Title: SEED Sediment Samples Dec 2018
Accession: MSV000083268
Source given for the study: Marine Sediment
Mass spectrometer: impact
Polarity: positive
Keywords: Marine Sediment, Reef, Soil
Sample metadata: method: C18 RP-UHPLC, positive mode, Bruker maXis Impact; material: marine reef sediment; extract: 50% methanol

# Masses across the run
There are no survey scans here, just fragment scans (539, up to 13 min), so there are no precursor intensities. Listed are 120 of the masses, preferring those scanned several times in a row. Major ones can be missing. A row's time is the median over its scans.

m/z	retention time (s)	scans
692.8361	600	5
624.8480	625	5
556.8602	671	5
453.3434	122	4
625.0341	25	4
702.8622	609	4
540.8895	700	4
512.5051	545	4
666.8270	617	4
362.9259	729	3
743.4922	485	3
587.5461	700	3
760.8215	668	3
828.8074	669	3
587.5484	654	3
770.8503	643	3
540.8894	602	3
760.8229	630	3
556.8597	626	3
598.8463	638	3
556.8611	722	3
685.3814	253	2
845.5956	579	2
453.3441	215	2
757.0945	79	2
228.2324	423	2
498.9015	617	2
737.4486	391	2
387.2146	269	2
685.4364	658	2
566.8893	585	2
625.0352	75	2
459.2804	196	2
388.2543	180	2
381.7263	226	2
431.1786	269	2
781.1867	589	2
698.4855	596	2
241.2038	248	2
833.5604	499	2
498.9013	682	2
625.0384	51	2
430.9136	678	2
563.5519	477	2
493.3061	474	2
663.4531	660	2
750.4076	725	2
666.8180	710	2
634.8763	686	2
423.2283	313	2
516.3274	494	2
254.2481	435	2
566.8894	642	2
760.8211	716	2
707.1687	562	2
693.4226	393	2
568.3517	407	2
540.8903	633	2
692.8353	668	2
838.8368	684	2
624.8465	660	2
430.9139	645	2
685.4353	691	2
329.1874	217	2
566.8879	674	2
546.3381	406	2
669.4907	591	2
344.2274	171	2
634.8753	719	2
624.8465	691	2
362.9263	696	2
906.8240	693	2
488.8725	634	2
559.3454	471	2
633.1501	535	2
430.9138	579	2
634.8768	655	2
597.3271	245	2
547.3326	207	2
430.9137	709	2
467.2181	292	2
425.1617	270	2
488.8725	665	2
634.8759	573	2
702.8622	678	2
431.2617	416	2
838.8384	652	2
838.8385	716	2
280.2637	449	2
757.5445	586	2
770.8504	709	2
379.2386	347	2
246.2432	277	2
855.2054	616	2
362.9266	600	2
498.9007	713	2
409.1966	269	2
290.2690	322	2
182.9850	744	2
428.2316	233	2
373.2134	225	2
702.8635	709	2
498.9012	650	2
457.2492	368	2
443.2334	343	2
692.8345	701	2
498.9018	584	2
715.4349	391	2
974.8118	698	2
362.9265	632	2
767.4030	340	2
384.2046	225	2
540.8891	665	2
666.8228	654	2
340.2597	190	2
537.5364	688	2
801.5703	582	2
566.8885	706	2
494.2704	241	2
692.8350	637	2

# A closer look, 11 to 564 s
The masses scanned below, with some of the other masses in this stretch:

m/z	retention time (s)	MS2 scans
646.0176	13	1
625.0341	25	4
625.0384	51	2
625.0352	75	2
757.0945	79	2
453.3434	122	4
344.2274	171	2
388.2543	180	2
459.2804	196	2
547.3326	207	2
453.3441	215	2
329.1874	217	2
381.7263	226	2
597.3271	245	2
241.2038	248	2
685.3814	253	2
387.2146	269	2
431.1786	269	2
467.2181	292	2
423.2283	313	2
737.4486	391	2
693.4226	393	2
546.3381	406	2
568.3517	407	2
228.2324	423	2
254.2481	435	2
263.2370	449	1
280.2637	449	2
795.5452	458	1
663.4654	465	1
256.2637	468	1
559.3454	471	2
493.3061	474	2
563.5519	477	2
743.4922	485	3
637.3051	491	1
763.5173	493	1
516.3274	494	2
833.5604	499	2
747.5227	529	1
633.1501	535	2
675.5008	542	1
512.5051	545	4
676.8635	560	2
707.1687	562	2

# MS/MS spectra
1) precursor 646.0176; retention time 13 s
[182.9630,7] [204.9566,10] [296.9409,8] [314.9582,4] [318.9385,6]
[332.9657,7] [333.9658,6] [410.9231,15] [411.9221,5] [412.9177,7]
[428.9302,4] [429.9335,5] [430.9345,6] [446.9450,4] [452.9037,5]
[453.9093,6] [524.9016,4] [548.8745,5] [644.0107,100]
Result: Likely inorganic or metal-containing ion.

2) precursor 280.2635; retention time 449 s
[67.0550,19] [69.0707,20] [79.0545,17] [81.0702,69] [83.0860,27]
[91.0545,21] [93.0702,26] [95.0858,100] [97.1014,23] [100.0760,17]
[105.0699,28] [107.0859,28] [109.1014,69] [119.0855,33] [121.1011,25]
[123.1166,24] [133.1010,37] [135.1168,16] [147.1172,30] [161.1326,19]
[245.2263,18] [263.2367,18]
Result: Tentatively the lipid FA 18:2 amide (C18H33NO, [M+H]+).

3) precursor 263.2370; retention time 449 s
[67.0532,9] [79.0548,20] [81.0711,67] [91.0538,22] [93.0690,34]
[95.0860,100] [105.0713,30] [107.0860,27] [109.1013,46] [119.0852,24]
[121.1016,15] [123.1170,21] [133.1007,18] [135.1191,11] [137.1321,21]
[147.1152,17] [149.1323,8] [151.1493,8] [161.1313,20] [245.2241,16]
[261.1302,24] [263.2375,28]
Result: Comes out with scan 2, and the two masses fit one molecule, C18H33NO, as [M+H]+ there and [M+H-NH3]+ here. So this ion is probably C18H31O+.

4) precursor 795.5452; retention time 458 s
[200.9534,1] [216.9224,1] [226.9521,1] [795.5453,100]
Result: Best ion formula, uncertain: C39H80NaO14+. Another ion of the same compound would help confirm this.

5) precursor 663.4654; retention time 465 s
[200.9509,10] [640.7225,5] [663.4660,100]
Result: The ion is C33H68NaO11+. Another ion of the same compound would help confirm this.

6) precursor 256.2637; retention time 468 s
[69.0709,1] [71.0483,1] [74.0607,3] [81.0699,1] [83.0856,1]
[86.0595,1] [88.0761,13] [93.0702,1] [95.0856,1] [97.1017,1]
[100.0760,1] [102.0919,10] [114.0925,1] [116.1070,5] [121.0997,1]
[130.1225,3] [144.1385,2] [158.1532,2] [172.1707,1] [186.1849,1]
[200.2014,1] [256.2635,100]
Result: Likely Palmitamide, CCCCCCCCCCCCCCCC(N)=O or a close isomer (C16H33NO, [M+H]+). Likely class: Fatty Acyls.

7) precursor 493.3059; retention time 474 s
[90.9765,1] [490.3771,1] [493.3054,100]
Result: Best ion formula, uncertain: C30H41N2O4+. A better scan would help confirm this.

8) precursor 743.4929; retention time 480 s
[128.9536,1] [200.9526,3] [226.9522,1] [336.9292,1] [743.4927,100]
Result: The ion is C38H72NaO12+. Another ion of the same compound would help confirm this.

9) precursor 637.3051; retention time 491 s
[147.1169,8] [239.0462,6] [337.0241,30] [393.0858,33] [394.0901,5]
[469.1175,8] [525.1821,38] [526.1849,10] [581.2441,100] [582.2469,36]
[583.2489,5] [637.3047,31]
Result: Assigned product ions: 581.2441 C29H43O8P2+, 469.1175 C21H27O8P2+, 393.0858 C15H23O8P2+, 337.0241 C11H15O8P2+, 239.0462 C11H12O4P+, 147.1169 C11H15+. Best ion formula, uncertain: C33H51O8P2+.
Possible structures for C33H50O8P2 [M+H]+ (probability): CC(C)(C)c1ccc(OP2(=O)OCC3(CO2)COP(=O)(Oc2ccc(C(C)(C)C)cc2C(C)(C)C)OC3)c(C(C)(C)C)c1 47% | other 53%

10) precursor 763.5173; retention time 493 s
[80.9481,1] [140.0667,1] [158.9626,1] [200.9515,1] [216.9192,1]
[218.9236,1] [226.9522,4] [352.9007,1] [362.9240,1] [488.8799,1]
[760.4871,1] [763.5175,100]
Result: Best ion formula, uncertain: C38H76NaO13+. A better scan would help confirm this.

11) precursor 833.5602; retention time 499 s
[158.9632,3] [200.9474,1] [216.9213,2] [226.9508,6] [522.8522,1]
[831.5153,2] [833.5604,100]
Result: Best ion formula, uncertain: C42H82NaO14+. Another ion of the same compound would help confirm this.

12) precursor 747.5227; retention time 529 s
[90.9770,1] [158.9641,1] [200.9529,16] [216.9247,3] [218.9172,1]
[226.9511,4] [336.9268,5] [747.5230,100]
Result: Best ion formula, uncertain: C38H76NaO12+. A better scan would help confirm this.

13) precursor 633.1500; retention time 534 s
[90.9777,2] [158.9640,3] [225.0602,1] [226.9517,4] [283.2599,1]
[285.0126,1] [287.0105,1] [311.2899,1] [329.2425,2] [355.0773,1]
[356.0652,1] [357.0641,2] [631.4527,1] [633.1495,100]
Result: Best ion formula, uncertain: C33H31Cl2N4O3S+. A better scan would help confirm this.
Possible structures for C33H30Cl2N4O3S [M+H]+ (probability): Cc1cc(C)c(C2C(C#N)=C(N)N(c3ccc(Cl)c([N+](=O)[O-])c3)C3=C2C(=O)CC(C)(C)C3)cc1CSc1ccc(Cl)cc1 8% | Cc1cc(CSc2ccc(Cl)cc2)c(C)c(C2C(C#N)=C(N)N(c3cc([N+](=O)[O-])ccc3Cl)C3=C2C(=O)CC(C)(C)C3)c1 4% | Cc1cc(C)c(C2C(C#N)=C(N)N(c3cc([N+](=O)[O-])ccc3Cl)C3=C2C(=O)CC(C)(C)C3)cc1CSc1ccc(Cl)cc1 4% | Cc1cc(C)c(C2C(C#N)=C(N)N(c3ccc(Cl)cc3[N+](=O)[O-])C3=C2C(=O)CC(C)(C)C3)cc1CSc1ccc(Cl)cc1 3% | Cc1cc(CSc2ccc(Cl)cc2)c(C)c(C2C(C#N)=C(N)N(c3ccc(Cl)c([N+](=O)[O-])c3)C3=C2C(=O)CC(C)(C)C3)c1 3% | other 78%

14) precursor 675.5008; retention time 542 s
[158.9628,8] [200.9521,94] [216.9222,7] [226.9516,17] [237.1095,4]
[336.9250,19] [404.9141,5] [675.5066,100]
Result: Likely inorganic or metal-containing ion.

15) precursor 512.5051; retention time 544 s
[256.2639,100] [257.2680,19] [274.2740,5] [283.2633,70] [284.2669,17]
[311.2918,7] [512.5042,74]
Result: The ion is C32H66NO3+. A better scan would help confirm this.

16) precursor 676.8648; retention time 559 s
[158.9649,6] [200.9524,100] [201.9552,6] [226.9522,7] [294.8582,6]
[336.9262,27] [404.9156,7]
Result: Likely inorganic or metal-containing ion.

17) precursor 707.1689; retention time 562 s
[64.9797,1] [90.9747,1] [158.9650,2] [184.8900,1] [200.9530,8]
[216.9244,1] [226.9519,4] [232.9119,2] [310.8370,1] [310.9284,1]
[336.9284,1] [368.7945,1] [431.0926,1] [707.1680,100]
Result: Likely siloxane background ion. A better scan would help confirm this.

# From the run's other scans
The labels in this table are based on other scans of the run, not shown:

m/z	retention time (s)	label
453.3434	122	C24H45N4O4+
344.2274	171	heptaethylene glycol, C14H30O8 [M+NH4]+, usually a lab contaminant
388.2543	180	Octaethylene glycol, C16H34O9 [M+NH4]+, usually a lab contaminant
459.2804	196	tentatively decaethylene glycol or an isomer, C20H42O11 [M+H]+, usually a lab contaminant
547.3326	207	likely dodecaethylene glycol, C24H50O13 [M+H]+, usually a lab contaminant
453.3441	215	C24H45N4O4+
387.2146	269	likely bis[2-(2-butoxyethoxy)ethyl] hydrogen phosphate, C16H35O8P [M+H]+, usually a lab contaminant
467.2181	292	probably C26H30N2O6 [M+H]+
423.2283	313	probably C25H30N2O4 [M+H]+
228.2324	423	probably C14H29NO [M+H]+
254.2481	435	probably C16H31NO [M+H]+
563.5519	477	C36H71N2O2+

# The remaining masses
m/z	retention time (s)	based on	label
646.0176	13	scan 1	probably an inorganic or metal-containing ion
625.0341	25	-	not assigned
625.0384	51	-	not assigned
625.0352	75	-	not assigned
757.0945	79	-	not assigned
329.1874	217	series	likely an ethoxylated polymer, in a series with steps of C2H4O
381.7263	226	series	likely an ethoxylated polymer, in a series with steps of C2H4O
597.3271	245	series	likely an ethoxylated polymer, in a series with steps of C2H4O
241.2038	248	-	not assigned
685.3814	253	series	likely an ethoxylated polymer, in a series with steps of C2H4O
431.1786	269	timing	probably [M+2Na-H]+ of the molecule that gives 387.2146 (C16H35O8P), usually a lab contaminant
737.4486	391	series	likely an ethoxylated polymer, in a series with steps of C2H4O
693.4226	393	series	likely an ethoxylated polymer, in a series with steps of C2H4O
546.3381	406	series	likely an ethoxylated polymer, in a series with steps of C2H4O
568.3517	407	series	likely an ethoxylated polymer, in a series with steps of C2H4O
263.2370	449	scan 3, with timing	probably [M+H-NH3]+ of the molecule that gives 280.2637 (tentatively FA 18:2 amide)
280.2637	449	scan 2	tentatively FA 18:2 amide, C18H33NO [M+H]+
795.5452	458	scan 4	tentatively C39H80NaO14+
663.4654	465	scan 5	probably C33H68NaO11+
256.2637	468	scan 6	likely Palmitamide or an isomer, C16H33NO [M+H]+, usually a lab contaminant
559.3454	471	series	likely an ethoxylated polymer, in a series with steps of C2H4O
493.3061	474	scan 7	tentatively C30H41N2O4+
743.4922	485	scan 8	probably C38H72NaO12+
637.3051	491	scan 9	tentatively C33H51O8P2+
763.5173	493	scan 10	tentatively C38H76NaO13+
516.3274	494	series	likely an ethoxylated polymer, in a series with steps of C2H4O
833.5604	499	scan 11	tentatively C42H82NaO14+, in a PEG-type series, so probably a contaminant
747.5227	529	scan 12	tentatively C38H76NaO12+
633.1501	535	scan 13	tentatively C33H31Cl2N4O3S+
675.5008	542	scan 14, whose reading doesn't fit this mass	not assigned
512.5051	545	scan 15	probably C32H66NO3+
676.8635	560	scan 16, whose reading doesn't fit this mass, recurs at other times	not assigned (perhaps background, or a peak's tail)
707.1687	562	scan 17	probably a siloxane background ion

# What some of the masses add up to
- At 269 s, 2 masses probably come from one molecule, likely bis[2-(2-butoxyethoxy)ethyl] hydrogen phosphate (C16H35O8P), usually a lab contaminant: 387.2146 [M+H]+ and 431.1786 [M+2Na-H]+.
- At 449 s, 2 masses probably come from one molecule, tentatively FA 18:2 amide (C18H33NO): 280.2637 [M+H]+ and 263.2370 [M+H-NH3]+.